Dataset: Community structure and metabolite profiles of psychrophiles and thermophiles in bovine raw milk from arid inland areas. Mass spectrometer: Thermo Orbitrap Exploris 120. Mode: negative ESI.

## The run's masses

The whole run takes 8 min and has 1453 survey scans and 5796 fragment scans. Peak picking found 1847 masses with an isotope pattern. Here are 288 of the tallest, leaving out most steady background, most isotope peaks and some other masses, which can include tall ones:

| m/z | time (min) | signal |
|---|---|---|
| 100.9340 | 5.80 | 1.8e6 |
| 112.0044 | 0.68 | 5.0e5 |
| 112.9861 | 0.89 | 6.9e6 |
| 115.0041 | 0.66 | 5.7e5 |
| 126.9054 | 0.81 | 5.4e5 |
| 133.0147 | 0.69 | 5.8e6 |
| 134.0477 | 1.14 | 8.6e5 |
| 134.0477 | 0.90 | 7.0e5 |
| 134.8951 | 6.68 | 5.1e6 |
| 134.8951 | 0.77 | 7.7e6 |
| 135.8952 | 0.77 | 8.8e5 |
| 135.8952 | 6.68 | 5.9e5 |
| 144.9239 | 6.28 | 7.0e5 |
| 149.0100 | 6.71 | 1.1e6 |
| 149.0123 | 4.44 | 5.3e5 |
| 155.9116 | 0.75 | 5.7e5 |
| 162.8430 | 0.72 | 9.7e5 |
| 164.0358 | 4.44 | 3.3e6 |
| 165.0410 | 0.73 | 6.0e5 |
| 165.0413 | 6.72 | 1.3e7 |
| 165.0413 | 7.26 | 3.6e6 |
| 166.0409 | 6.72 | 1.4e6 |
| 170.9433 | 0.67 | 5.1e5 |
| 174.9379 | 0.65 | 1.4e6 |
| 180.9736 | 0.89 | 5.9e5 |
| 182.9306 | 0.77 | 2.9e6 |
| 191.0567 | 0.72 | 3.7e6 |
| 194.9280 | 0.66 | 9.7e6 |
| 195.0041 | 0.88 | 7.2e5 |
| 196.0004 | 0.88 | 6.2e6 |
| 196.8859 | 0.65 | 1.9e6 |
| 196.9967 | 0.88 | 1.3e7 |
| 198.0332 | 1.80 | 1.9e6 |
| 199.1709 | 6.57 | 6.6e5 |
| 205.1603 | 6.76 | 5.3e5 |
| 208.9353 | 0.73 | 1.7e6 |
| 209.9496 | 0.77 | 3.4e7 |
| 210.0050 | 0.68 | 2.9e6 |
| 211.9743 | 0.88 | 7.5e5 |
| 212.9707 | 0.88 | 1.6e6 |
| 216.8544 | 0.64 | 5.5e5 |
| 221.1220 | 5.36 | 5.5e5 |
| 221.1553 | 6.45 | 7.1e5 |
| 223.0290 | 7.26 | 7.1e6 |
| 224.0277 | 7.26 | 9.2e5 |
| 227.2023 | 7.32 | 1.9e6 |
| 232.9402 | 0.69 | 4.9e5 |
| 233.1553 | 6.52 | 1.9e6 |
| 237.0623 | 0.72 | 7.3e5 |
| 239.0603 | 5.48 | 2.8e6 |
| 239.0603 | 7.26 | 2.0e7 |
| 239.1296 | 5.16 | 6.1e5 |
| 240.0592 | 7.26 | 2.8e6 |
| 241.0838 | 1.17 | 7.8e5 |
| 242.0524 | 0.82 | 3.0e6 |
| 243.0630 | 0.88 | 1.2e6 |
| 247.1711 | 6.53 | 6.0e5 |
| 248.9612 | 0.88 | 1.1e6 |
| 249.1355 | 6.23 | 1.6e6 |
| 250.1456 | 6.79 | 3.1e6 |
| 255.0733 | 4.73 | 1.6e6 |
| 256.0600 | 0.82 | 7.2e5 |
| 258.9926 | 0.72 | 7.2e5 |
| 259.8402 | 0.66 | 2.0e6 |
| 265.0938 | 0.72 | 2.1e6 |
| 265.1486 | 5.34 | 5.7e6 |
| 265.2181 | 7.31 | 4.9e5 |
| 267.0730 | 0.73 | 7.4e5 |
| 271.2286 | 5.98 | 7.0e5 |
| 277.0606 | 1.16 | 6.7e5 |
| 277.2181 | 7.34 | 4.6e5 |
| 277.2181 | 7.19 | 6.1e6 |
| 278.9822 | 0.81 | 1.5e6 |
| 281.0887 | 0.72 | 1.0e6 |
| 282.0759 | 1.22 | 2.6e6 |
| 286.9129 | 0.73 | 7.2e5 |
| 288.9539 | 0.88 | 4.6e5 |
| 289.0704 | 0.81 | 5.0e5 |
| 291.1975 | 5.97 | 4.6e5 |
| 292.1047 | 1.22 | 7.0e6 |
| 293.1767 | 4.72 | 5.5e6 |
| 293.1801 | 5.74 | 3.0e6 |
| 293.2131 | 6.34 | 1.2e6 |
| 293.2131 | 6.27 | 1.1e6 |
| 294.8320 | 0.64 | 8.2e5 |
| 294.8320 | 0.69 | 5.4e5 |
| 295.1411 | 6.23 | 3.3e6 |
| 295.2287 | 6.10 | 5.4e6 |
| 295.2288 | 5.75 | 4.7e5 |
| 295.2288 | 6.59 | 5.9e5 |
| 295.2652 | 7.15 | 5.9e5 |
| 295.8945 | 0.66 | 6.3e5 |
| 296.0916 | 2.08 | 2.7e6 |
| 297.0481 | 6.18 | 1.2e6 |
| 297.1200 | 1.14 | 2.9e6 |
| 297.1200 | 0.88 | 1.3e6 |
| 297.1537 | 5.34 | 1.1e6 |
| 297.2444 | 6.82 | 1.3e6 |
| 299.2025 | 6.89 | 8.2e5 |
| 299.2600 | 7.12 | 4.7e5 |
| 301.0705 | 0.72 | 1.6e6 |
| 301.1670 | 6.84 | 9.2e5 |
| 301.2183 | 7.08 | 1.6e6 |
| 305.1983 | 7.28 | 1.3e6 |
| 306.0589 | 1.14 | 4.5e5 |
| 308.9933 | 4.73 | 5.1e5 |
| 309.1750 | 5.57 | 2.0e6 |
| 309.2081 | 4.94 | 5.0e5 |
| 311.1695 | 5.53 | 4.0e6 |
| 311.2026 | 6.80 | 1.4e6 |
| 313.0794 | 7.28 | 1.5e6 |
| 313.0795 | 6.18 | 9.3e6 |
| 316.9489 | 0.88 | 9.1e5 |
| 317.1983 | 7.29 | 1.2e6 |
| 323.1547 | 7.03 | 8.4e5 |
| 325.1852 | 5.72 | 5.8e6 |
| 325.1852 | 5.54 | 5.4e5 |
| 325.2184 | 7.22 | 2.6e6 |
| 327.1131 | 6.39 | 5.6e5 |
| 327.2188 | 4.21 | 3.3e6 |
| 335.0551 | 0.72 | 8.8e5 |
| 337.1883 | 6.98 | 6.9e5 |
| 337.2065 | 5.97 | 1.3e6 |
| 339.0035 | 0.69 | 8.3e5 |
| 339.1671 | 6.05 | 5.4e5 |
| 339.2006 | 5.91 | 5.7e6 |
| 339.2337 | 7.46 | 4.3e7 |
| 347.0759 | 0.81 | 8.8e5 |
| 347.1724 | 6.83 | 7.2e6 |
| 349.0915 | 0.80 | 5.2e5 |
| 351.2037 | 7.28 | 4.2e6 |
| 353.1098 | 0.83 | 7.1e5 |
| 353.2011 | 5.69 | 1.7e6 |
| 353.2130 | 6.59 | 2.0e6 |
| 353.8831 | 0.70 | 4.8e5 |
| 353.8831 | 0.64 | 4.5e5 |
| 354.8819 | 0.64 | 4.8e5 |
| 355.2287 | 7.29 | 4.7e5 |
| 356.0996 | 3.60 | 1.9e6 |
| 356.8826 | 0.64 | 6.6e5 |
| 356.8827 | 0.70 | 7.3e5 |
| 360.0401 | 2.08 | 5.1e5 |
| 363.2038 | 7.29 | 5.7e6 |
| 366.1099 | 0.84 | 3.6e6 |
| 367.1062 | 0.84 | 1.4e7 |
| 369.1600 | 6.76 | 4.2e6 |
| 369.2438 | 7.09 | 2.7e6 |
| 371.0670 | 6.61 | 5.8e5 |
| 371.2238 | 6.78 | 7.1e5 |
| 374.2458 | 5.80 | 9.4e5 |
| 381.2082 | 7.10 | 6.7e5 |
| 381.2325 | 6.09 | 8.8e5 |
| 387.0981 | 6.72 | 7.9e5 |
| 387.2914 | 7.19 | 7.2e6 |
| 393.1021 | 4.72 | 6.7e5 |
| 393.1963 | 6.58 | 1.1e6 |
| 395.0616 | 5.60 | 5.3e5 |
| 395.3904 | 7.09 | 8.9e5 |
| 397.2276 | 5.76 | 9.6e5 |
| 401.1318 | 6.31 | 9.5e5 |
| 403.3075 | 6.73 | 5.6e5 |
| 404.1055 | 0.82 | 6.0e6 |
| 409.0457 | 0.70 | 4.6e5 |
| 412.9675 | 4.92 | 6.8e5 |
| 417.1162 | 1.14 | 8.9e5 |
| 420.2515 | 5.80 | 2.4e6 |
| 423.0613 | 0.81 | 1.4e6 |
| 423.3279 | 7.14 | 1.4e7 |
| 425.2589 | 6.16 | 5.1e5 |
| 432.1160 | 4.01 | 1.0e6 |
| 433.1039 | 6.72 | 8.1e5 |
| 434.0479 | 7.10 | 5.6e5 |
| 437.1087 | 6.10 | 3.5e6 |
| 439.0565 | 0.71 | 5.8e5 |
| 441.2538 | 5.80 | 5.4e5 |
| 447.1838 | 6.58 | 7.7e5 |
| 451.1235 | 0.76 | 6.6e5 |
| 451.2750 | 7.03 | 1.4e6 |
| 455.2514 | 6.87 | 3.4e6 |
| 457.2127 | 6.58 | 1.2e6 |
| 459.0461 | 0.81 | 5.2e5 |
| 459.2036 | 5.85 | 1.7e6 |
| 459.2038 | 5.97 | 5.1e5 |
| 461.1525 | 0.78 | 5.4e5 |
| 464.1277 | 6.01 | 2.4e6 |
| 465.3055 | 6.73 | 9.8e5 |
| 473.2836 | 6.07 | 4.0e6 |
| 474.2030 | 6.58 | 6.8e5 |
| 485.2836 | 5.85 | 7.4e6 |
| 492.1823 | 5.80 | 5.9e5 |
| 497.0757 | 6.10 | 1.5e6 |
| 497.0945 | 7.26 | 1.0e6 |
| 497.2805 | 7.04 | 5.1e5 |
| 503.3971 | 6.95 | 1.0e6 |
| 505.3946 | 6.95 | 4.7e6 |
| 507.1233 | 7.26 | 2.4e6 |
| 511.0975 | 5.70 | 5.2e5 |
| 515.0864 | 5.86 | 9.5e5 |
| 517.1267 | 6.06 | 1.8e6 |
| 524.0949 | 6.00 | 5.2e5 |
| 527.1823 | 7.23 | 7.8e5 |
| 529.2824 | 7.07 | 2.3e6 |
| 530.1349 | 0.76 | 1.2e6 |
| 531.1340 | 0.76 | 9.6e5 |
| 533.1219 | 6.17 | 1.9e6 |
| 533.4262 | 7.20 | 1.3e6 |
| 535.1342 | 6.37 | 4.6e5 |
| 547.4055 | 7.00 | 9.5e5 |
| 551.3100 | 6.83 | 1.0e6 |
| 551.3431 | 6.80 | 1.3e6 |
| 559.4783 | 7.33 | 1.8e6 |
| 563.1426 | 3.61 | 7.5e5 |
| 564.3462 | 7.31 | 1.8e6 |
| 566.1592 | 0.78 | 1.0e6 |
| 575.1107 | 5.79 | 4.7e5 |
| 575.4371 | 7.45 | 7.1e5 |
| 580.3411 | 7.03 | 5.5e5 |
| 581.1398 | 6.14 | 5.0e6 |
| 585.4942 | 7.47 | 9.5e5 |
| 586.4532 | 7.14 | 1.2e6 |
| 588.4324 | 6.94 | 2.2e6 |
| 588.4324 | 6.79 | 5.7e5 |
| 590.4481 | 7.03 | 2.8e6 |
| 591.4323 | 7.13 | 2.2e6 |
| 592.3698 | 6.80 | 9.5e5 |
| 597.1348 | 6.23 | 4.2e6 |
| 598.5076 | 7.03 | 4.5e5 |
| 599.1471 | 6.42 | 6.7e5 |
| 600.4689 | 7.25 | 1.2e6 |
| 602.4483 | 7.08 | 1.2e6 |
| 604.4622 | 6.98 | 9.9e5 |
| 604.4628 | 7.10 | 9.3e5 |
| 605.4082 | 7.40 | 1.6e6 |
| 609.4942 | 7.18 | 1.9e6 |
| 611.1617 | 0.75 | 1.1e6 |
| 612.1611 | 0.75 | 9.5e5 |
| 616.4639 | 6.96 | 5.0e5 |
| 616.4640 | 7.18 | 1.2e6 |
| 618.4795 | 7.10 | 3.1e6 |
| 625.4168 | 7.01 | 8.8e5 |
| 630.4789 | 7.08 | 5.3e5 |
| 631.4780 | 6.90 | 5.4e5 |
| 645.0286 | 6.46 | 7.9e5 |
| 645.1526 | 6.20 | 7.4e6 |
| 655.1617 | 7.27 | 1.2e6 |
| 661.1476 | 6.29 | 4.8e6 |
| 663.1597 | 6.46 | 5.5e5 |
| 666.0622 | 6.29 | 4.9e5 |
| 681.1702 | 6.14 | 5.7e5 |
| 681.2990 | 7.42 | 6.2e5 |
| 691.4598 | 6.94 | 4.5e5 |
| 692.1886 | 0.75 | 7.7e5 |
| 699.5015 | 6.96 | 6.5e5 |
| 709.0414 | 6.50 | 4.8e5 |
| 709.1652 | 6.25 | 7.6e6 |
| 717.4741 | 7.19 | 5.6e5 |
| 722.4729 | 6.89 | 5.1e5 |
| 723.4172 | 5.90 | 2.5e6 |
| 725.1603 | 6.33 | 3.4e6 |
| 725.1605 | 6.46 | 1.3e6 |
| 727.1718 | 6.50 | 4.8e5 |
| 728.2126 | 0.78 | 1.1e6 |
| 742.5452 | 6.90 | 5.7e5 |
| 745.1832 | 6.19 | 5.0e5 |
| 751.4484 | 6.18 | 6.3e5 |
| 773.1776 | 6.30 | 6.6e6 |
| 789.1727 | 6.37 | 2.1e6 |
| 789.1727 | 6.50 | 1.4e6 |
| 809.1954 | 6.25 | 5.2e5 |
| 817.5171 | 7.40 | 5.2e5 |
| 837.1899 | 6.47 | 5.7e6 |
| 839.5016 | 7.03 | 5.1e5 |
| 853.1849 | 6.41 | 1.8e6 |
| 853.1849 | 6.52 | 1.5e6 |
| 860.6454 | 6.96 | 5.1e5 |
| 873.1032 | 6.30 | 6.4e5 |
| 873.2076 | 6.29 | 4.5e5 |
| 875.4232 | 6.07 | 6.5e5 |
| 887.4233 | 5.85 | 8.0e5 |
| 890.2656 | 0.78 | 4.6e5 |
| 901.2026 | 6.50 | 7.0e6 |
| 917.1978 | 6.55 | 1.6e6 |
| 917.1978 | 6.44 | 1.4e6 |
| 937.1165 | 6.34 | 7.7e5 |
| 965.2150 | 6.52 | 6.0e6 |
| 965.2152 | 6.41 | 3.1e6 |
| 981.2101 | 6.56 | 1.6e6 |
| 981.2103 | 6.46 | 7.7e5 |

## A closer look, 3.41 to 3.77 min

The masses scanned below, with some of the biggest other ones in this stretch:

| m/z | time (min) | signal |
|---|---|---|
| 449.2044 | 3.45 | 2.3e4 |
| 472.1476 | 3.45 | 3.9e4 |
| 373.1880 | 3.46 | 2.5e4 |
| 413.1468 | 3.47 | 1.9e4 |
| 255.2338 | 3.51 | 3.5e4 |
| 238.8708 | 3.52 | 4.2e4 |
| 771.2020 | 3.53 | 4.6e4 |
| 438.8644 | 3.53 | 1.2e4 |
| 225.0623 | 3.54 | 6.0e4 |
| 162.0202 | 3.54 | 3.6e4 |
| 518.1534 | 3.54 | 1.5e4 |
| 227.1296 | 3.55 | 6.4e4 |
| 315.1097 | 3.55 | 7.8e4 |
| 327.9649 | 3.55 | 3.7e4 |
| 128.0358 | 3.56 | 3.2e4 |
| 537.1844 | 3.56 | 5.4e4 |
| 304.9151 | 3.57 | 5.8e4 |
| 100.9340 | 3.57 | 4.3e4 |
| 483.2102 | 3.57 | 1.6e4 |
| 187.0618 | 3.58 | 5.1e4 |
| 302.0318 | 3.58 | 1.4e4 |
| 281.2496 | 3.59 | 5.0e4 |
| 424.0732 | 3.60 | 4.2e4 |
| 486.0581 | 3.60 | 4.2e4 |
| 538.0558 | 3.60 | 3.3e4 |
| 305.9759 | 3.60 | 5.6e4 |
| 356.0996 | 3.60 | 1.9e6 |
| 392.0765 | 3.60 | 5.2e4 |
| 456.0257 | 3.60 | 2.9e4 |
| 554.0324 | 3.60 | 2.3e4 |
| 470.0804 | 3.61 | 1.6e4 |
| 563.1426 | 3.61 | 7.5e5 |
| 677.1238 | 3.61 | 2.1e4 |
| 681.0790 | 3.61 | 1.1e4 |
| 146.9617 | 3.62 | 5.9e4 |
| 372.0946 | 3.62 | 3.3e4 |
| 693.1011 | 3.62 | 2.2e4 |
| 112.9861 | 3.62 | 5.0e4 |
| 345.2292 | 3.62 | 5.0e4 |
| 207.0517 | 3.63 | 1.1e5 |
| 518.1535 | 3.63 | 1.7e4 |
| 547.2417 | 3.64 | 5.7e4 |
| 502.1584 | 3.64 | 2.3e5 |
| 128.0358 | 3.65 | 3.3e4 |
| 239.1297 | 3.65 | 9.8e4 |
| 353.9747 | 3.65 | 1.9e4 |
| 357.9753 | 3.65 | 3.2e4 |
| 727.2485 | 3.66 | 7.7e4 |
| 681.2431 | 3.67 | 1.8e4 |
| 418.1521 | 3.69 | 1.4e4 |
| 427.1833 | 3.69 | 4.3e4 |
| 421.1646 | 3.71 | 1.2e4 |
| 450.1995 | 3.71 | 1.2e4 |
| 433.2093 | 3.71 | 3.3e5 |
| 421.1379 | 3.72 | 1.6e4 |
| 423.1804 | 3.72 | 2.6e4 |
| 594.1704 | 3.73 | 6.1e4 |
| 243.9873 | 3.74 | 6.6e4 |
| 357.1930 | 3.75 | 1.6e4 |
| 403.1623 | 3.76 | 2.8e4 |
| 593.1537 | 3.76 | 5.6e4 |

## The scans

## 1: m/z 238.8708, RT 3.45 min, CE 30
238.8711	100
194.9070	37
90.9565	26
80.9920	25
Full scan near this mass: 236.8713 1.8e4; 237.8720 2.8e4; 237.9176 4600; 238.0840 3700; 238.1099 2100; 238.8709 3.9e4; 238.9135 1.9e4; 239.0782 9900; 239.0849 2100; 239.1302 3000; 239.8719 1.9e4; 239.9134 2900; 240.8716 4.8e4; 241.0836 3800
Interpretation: Likely inorganic or metal-containing ion. A better scan would help confirm this. The spectrum may be mixed.

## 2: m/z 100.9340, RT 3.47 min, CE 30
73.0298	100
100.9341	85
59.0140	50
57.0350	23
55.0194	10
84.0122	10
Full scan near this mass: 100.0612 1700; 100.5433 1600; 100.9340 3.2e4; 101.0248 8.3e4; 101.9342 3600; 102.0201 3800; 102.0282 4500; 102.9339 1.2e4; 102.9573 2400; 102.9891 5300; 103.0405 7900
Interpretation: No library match. No confident formula. The spectrum may be mixed.

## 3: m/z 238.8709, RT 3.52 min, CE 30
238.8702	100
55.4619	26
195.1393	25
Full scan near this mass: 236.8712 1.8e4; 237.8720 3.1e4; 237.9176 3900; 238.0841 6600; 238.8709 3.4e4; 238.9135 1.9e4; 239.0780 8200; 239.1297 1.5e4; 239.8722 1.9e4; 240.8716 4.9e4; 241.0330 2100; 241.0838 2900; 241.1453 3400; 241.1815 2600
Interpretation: Likely inorganic or metal-containing ion. A better scan would help confirm this. The spectrum may be mixed.

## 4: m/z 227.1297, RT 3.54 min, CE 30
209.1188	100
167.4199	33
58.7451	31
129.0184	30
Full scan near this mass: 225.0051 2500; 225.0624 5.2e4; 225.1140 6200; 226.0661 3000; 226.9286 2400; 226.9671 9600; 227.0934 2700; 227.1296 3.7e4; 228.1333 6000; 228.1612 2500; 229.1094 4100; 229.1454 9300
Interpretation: Likely formula C12H20O4 ([M-H]-, ion C12H19O4-). Class: Fatty Acyls. A better scan would help confirm this.
Candidates for C12H20O4 [M-H]-, with the chance of each:
  4-(2-ethylhexoxy)-4-oxobut-2-enoic acid, CCCCC(CC)COC(=O)C=CC(=O)O: 46%
  4-octoxy-4-oxobut-2-enoic acid, CCCCCCCCOC(=O)C=CC(=O)O: 7%
  4-(3-methyl-2-propan-2-ylbutoxy)-4-oxobut-2-enoic acid, CC(C)C(COC(=O)C=CC(=O)O)C(C)C: 4%
  4-oxo-4-(2,4,4-trimethylpentoxy)but-2-enoic acid, CC(COC(=O)C=CC(=O)O)CC(C)(C)C: 3%
  4-oxo-4-(2,3,4-trimethylpentoxy)but-2-enoic acid, CC(C)C(C)C(C)COC(=O)C=CC(=O)O: 3%
  none of these: 37%
Peaks:
  209.1188: C12H17O3- (H2O lost)

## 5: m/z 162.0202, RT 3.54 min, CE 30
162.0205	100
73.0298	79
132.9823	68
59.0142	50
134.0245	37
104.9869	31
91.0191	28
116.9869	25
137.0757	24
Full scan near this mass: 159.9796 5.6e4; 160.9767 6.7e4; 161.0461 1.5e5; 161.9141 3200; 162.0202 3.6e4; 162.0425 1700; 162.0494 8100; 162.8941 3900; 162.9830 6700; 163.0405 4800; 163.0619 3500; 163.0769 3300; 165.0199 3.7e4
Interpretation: Tentative composition C8H4NO3-. Much of the strong signal is not assigned to this ion.

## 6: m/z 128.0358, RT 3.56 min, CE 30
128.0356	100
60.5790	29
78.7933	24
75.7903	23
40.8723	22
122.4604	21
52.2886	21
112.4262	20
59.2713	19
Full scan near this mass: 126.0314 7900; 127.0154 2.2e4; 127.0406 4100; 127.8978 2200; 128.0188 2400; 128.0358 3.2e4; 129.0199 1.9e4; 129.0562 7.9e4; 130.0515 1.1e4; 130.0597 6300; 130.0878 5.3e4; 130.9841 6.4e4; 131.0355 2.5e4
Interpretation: Composition C5H6NO3-; not identified further. A better scan would help confirm this. Much of the strong signal is not assigned to this ion.

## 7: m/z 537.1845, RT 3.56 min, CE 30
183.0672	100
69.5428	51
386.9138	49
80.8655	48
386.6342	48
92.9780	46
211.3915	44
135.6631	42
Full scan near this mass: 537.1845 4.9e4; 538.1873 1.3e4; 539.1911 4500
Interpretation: Tentative composition C22H33O15-. Much of the strong signal is not assigned to this ion.

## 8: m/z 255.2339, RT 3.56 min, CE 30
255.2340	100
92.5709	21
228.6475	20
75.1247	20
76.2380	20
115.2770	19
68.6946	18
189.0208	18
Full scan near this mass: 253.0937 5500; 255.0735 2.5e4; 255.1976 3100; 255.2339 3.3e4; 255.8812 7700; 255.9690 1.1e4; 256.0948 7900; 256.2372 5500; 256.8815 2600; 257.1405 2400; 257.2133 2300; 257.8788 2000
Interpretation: Tentative composition C16H31O2-. A better scan would help confirm this. Much of the strong signal is not assigned to this ion. The spectrum may be mixed.

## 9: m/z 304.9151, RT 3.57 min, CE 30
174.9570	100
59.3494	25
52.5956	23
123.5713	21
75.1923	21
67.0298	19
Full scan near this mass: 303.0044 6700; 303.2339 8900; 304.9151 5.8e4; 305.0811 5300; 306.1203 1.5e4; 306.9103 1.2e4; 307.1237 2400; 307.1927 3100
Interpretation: Likely inorganic or metal-containing ion. A better scan would help confirm this.

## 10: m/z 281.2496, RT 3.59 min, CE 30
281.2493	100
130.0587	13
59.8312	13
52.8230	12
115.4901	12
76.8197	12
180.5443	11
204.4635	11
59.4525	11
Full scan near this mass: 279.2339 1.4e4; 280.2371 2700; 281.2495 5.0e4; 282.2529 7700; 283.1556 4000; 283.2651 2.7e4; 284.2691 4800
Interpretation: Composition C18H33O2-; not identified further. A better scan would help confirm this.

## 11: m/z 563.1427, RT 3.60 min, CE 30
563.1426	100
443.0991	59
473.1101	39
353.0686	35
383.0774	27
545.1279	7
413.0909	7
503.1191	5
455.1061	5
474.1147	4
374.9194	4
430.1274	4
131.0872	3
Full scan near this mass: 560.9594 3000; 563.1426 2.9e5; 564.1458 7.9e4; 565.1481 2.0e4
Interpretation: Isoschaftoside, O=c1cc(-c2ccc(O)cc2)oc2c(C3OC(CO)C(O)C(O)C3O)c(O)c(C3OCC(O)C(O)C3O)c(O)c12 or a close isomer (C26H28O14, [M-H]-). Class: Flavonoids.
Peaks:
  563.1426: precursor
  473.1101: C23H21O11- (C3H6O3 lost)
  443.0991: C22H19O10-
  383.0774: C20H15O8-
  353.0686: C19H13O7-
  131.0872: C10H11-

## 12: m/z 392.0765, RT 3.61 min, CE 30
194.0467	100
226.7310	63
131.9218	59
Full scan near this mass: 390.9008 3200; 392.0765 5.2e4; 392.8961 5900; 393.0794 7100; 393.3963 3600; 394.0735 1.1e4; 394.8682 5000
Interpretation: Composition C15H19ClNO9-; not identified further. This ion alone may not settle the call. Much of the strong signal is not assigned to this ion.

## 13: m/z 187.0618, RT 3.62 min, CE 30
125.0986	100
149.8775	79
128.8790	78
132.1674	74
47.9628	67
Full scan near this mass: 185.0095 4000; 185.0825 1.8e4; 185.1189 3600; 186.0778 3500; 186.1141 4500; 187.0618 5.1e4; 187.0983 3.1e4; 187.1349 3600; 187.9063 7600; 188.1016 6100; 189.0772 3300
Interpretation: Tentative composition C8H11O5-. Much of the strong signal is not assigned to this ion.

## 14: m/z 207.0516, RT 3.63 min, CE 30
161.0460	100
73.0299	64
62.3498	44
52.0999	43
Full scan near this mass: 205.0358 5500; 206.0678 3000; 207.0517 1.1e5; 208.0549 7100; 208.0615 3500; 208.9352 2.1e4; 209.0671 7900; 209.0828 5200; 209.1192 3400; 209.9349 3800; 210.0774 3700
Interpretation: Composition C7H11O7-; not identified further.
Peaks:
  161.0460: C6H9O5- (CH2O2 lost)
  73.0299: C3H5O2-

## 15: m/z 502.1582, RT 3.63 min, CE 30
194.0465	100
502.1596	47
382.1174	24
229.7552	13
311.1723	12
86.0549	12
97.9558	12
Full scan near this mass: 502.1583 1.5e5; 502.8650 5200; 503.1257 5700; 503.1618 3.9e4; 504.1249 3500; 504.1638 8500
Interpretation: Tentative composition C21H28NO13-.
Candidates for C20H27NO11 [M+HCOO]-, with the chance of each:
  amygdalin, N#CC(OC1OC(COC2OC(CO)C(O)C(O)C2O)C(O)C(O)C1O)c1ccccc1: 10%
  none of these: 90%
Peaks:
  502.1596: precursor
  194.0465: C9H8NO4-

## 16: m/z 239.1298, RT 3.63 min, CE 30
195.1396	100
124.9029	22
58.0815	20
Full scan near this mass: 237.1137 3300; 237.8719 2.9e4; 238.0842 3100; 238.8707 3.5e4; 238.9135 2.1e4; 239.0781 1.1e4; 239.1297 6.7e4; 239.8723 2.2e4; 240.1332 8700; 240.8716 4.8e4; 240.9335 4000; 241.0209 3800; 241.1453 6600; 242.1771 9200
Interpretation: Likely formula C13H20O4 ([M-H]-, ion C13H19O4-). The spectrum may be mixed.
Peaks:
  195.1396: C12H19O2- (CO2 lost)

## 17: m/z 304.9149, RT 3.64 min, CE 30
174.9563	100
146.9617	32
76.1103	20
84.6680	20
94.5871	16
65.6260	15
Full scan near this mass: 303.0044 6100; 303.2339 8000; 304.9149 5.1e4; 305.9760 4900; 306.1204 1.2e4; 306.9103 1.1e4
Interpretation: Likely inorganic or metal-containing ion. A better scan would help confirm this.

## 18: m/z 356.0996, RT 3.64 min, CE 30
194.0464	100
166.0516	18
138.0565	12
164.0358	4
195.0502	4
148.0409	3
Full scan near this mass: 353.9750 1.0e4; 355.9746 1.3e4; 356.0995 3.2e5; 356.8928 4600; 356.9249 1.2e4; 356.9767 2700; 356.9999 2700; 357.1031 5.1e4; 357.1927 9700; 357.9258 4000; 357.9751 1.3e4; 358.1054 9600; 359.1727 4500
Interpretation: [M-H]- of HMBOA + O-Hex (C15H19NO9); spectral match. COc1ccc2c(c1)OC(OC1OC(CO)C(O)C(O)C1O)C(=O)N2 No standard was run, so an isomer is possible. Class: Organic oxygen compounds > Organooxygen compounds.
Peaks:
  194.0464: C9H8NO4-
  166.0516: C8H8NO3-
  148.0409: C8H6NO2-
  138.0565: C7H8NO2-

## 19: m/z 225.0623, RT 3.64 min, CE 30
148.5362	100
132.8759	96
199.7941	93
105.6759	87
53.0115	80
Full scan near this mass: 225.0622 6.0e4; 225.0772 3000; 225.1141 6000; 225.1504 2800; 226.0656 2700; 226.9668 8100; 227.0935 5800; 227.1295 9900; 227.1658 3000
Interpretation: Tentative composition C7H13O8-. Much of the strong signal is not assigned to this ion.

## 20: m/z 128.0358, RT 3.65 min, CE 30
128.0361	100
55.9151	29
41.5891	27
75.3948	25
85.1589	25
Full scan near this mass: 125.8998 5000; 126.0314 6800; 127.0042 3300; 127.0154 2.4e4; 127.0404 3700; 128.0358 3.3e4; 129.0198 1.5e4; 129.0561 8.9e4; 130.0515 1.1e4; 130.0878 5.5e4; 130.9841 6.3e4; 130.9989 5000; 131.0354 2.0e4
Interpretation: Tentative composition C5H6NO3-. A better scan would help confirm this. Much of the strong signal is not assigned to this ion.

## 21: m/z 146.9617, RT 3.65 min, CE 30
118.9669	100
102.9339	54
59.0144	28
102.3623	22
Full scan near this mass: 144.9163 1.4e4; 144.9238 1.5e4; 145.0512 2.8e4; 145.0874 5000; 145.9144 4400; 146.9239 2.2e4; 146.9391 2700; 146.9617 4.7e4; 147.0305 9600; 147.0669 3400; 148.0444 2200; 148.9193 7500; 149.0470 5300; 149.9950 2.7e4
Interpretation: Likely inorganic or metal-containing ion. A better scan would help confirm this.

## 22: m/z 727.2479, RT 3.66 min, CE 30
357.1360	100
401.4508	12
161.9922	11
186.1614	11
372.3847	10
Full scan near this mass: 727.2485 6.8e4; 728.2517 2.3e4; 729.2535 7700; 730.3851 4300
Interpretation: Composition C33H43O18-; not identified further.
Peaks:
  357.1360: C20H21O6-

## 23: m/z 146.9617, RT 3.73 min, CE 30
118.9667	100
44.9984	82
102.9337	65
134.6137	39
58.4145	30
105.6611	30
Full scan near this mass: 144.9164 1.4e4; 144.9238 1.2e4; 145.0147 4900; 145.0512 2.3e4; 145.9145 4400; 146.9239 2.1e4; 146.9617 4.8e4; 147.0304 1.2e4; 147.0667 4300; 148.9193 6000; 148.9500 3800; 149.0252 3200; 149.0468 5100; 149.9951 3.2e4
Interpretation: Likely inorganic or metal-containing ion. A better scan would help confirm this.

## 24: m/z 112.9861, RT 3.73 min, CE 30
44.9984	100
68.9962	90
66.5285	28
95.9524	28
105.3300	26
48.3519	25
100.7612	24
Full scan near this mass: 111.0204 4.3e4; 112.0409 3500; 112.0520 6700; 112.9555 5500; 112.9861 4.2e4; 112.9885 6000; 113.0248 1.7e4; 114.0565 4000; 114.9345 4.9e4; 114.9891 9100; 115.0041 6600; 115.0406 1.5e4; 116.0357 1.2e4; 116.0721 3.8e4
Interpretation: Composition C2F3O2-; not identified further. Much of the strong signal is not assigned to this ion.

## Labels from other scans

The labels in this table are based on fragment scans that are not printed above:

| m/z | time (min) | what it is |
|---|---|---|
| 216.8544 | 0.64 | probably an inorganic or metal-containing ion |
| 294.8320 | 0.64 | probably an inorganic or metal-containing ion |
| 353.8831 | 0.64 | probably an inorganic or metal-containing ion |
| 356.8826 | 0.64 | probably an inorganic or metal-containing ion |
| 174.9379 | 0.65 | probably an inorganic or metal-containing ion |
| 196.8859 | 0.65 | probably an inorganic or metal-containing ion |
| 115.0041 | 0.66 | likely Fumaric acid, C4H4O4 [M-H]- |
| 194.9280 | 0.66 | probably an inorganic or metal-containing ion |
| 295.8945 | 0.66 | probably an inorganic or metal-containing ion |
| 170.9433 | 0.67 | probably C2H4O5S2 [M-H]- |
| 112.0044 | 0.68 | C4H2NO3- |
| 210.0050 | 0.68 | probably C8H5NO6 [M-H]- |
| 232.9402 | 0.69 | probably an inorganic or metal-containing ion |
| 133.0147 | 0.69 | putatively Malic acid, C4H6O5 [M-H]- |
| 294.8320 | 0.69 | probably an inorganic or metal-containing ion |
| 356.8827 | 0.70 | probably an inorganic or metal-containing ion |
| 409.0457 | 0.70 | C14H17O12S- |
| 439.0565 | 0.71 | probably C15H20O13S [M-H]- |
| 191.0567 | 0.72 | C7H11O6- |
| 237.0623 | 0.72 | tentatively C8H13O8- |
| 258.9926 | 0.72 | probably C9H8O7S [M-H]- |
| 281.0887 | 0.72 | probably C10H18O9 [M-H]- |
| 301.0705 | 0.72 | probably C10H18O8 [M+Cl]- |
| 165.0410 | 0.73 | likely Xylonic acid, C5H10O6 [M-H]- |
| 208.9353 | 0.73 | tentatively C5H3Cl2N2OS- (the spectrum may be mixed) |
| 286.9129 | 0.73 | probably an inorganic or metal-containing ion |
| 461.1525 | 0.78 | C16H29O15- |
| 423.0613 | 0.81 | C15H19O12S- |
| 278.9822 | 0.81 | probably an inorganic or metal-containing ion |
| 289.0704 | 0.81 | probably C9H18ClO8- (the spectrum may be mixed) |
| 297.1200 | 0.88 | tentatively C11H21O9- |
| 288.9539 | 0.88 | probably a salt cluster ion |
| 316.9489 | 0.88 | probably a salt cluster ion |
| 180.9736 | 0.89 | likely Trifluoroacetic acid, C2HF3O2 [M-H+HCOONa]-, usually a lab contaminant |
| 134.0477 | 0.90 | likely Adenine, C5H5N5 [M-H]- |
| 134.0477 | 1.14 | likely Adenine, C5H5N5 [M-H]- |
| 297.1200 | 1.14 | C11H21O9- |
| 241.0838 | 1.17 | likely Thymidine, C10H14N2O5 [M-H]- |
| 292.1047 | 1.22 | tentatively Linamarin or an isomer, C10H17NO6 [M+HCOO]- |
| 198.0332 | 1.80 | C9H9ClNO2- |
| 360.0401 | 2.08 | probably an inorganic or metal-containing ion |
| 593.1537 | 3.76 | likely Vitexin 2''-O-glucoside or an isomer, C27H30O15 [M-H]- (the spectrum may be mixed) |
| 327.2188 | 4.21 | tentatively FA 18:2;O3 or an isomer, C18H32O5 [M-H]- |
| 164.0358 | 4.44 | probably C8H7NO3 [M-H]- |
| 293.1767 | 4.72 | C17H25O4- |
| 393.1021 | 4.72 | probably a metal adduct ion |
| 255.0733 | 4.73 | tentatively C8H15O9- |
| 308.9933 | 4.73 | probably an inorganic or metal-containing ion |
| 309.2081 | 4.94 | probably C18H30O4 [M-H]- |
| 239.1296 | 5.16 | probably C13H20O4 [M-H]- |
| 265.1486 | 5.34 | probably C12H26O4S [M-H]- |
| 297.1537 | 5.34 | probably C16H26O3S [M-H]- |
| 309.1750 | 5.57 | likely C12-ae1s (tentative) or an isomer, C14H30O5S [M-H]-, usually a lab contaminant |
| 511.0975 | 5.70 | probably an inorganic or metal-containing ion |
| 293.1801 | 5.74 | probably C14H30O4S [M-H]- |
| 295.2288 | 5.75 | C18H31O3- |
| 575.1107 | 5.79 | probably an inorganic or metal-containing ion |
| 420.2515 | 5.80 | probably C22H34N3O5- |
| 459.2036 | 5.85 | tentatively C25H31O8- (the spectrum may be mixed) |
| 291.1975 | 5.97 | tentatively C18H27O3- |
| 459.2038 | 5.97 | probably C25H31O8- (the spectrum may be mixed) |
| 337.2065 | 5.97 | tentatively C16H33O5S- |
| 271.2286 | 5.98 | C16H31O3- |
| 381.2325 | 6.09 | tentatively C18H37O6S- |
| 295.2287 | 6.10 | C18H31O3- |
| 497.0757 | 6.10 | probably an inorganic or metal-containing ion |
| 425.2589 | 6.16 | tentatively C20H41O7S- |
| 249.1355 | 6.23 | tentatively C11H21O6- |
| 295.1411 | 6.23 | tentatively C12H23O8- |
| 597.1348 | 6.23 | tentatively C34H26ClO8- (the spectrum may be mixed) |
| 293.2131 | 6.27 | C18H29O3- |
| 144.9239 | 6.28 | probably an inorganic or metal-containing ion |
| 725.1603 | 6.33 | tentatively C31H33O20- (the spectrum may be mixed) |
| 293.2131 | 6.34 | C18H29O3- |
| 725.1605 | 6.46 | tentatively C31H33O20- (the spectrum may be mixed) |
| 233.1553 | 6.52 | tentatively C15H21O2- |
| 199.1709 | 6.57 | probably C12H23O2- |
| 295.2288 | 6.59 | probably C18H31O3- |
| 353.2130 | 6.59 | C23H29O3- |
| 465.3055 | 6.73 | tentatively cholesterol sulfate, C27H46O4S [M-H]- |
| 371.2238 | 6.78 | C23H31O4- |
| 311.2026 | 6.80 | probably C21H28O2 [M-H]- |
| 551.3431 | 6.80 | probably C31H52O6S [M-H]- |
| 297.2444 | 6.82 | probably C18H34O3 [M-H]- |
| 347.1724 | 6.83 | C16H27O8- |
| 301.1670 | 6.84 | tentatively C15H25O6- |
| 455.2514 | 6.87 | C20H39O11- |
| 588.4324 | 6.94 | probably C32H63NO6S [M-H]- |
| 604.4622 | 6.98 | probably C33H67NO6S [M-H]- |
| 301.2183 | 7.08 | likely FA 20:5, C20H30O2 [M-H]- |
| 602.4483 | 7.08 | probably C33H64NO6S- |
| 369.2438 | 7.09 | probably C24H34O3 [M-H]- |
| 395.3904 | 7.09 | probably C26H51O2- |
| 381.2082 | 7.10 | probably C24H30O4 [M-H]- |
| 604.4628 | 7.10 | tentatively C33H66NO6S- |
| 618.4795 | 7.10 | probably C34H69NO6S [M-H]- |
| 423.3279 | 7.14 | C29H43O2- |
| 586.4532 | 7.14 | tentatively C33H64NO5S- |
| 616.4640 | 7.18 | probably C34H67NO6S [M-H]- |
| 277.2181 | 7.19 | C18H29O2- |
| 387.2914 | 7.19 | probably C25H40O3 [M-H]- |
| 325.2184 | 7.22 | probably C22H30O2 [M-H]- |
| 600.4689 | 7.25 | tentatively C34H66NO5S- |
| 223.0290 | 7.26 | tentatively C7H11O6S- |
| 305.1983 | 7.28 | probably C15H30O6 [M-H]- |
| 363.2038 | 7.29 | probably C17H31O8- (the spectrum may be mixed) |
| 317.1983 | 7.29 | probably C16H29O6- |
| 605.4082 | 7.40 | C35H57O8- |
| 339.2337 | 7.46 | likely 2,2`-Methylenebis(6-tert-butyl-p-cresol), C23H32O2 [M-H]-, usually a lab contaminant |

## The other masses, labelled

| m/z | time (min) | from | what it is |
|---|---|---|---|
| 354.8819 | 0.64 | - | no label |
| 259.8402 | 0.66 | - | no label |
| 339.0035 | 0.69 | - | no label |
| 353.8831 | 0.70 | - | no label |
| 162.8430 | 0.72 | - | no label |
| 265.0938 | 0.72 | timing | probably [M-H]- of the molecule that gives 301.0705 (C10H18O8) |
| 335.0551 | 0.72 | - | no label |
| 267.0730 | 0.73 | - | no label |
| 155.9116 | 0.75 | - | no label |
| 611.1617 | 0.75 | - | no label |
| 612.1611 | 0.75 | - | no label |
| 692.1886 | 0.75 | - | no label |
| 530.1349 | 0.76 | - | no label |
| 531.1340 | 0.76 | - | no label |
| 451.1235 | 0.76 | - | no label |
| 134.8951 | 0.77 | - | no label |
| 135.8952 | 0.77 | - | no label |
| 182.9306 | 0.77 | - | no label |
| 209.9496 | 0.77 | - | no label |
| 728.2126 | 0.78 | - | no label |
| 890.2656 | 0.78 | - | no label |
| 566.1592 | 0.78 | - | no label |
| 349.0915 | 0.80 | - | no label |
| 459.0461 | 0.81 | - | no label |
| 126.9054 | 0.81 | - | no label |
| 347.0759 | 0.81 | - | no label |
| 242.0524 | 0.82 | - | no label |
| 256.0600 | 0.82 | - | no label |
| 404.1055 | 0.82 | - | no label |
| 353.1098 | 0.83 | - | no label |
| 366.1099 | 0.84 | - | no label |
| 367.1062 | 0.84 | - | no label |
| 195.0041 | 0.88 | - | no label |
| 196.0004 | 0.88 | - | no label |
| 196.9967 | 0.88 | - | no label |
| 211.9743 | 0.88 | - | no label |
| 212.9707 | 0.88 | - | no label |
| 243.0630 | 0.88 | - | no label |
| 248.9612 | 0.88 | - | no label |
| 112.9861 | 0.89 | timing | probably [M-H]- of the molecule that gives 180.9736 (likely Trifluoroacetic acid), usually a lab contaminant |
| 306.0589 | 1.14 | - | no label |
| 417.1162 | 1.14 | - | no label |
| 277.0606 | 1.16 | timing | probably [M+Cl]- of the molecule that gives 241.0838 (likely Thymidine) |
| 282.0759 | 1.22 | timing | probably [M+Cl]- of the molecule that gives 292.1047 (tentatively Linamarin or an isomer) |
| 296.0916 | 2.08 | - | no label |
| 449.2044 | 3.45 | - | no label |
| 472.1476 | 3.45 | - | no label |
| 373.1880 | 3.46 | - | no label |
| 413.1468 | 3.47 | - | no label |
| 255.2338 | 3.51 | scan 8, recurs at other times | tentatively C16H31O2- (the spectrum may be mixed) (perhaps background, or a peak's tail) |
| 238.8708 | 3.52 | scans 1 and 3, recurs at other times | probably an inorganic or metal-containing ion (perhaps background, or a peak's tail) |
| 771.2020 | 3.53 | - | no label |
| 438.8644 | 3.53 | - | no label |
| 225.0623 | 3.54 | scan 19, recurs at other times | tentatively C7H13O8- (the spectrum may be mixed) (perhaps background, or a peak's tail) |
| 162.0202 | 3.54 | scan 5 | tentatively C8H4NO3- (the spectrum may be mixed) |
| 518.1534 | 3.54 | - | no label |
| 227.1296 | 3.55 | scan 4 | probably C12H20O4 [M-H]- |
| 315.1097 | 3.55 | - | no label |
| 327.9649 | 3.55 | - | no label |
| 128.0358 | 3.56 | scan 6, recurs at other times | probably C5H6NO3- (the spectrum may be mixed) (perhaps background, or a peak's tail) |
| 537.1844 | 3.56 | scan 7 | tentatively C22H33O15- (the spectrum may be mixed) |
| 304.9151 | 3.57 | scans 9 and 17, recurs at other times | probably an inorganic or metal-containing ion (perhaps background, or a peak's tail) |
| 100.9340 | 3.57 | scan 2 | no label |
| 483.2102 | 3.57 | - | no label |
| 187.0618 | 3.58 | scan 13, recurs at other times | tentatively C8H11O5- (the spectrum may be mixed) (perhaps background, or a peak's tail) |
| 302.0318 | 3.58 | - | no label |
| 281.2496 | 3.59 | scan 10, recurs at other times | probably C18H33O2- (perhaps background, or a peak's tail) |
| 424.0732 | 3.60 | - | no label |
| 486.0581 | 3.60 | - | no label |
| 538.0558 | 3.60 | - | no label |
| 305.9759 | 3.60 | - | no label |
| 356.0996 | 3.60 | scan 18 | putatively HMBOA + O-Hex or an isomer, C15H19NO9 [M-H]- |
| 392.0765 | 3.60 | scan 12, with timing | probably [M+Cl]- of the molecule that gives 356.0996 (putatively HMBOA + O-Hex or an isomer) |
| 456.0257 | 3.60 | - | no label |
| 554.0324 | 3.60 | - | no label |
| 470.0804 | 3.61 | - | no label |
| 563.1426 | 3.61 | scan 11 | Isoschaftoside or an isomer, C26H28O14 [M-H]- |
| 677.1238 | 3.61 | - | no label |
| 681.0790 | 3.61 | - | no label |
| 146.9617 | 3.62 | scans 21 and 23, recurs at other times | probably an inorganic or metal-containing ion (perhaps background, or a peak's tail) |
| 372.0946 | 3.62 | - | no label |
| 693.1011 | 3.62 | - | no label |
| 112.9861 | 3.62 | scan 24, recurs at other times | probably C2F3O2- (the spectrum may be mixed) (perhaps background, or a peak's tail) |
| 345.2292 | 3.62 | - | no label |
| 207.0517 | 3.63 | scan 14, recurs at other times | C7H11O7- (perhaps background, or a peak's tail) |
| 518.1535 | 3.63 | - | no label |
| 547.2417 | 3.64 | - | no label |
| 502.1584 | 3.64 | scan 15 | tentatively C21H28NO13- |
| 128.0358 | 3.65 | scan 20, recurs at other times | tentatively C5H6NO3- (the spectrum may be mixed) (perhaps background, or a peak's tail) |
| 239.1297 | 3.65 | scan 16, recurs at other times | probably C13H20O4 [M-H]- (the spectrum may be mixed) (perhaps background, or a peak's tail) |
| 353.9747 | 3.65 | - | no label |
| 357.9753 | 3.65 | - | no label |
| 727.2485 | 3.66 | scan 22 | C33H43O18- |
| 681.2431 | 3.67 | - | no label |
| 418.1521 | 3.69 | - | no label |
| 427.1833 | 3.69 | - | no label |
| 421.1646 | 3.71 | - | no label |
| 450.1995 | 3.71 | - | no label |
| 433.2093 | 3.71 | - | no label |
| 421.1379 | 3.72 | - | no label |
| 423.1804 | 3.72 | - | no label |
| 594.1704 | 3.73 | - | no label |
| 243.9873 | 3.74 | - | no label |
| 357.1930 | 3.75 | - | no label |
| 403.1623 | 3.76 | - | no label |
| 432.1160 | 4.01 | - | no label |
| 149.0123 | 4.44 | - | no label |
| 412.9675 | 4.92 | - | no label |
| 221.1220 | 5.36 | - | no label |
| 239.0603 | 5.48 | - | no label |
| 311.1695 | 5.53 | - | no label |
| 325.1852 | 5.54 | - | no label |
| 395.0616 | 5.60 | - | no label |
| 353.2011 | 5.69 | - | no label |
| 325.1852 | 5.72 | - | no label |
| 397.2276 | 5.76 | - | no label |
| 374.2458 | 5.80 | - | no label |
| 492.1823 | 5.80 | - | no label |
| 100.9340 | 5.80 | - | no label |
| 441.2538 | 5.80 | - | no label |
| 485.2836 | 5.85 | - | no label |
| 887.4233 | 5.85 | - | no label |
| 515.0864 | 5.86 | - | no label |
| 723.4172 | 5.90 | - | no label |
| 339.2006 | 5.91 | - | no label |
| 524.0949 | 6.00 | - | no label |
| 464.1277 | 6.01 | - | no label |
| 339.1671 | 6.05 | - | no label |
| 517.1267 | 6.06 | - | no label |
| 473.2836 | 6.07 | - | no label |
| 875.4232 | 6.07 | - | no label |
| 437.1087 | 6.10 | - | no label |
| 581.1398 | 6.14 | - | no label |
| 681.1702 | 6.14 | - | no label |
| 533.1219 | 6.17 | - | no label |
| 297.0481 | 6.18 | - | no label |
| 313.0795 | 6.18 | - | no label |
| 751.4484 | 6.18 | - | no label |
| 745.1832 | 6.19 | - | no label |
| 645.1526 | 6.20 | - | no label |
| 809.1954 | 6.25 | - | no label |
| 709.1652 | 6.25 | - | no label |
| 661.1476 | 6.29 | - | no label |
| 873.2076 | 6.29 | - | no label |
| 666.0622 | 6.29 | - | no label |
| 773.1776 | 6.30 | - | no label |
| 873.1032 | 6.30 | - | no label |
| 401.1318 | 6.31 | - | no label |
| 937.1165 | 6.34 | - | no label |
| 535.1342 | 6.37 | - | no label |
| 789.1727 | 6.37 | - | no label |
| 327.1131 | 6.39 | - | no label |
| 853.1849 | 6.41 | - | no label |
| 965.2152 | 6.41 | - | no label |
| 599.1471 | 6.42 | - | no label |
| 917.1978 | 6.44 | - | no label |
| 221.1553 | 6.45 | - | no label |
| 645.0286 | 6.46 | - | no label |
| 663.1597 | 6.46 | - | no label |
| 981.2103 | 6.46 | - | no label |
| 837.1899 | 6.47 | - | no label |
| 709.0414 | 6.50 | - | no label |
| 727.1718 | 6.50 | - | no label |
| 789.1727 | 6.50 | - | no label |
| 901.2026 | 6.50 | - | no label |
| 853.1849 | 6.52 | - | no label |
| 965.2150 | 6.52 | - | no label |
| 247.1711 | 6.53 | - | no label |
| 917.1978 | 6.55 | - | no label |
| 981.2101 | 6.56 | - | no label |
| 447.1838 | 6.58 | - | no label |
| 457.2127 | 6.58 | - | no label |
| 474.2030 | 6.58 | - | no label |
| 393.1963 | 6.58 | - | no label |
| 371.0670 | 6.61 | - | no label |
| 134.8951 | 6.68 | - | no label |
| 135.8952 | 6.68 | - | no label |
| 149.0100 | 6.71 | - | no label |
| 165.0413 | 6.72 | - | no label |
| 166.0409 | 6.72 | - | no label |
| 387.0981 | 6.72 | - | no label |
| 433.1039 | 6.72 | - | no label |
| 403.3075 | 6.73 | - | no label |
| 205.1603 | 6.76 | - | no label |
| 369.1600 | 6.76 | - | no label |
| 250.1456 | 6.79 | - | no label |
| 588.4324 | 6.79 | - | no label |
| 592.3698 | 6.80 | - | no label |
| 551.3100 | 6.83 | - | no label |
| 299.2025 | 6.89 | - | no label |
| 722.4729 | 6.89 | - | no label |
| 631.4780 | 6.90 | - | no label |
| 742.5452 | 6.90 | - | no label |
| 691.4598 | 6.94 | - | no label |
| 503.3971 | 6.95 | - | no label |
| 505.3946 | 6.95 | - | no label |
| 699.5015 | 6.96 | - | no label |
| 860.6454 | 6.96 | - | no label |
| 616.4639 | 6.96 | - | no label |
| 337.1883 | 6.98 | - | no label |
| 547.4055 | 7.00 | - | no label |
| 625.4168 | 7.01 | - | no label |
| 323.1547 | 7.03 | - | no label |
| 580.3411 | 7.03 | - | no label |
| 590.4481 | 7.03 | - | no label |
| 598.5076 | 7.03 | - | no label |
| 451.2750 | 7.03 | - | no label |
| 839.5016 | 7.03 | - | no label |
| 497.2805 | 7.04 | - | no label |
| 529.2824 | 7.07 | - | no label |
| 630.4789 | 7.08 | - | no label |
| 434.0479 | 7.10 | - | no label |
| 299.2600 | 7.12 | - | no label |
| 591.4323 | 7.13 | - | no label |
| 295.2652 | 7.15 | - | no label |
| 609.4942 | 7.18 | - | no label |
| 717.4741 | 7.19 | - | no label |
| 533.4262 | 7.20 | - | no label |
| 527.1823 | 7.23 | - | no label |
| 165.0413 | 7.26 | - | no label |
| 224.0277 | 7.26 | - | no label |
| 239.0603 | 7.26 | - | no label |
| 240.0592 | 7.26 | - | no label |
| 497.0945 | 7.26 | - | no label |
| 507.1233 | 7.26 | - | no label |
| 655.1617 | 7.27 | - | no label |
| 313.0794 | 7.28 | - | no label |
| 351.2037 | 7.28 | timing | probably [M+HCOO]- of the molecule that gives 305.1983 (C15H30O6) |
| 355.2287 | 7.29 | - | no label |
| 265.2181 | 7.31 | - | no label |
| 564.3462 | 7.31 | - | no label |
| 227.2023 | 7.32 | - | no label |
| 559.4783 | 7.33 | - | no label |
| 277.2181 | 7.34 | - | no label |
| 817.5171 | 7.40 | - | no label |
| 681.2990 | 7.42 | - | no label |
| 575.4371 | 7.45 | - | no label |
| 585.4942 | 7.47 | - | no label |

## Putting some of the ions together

- At 0.72 min, 2 masses probably come from one molecule, C10H18O8: 301.0705 [M+Cl]- and 265.0938 [M-H]-.
- At 0.89 min, 2 masses probably come from one molecule, likely Trifluoroacetic acid (C2HF3O2), usually a lab contaminant: 180.9736 [M-H+HCOONa]- and 112.9861 [M-H]-.
- At 1.17 min, 2 masses probably come from one molecule, likely Thymidine (C10H14N2O5): 241.0838 [M-H]- and 277.0606 [M+Cl]-.
- At 1.22 min, 2 masses probably come from one molecule, tentatively Linamarin or an isomer (C10H17NO6): 292.1047 [M+HCOO]- and 282.0759 [M+Cl]-.
- At 3.60 min, 2 masses probably come from one molecule, putatively HMBOA + O-Hex or an isomer (C15H19NO9): 356.0996 [M-H]- and 392.0765 [M+Cl]-.
- At 7.28 min, 2 masses probably come from one molecule, C15H30O6: 305.1983 [M-H]- and 351.2037 [M+HCOO]-.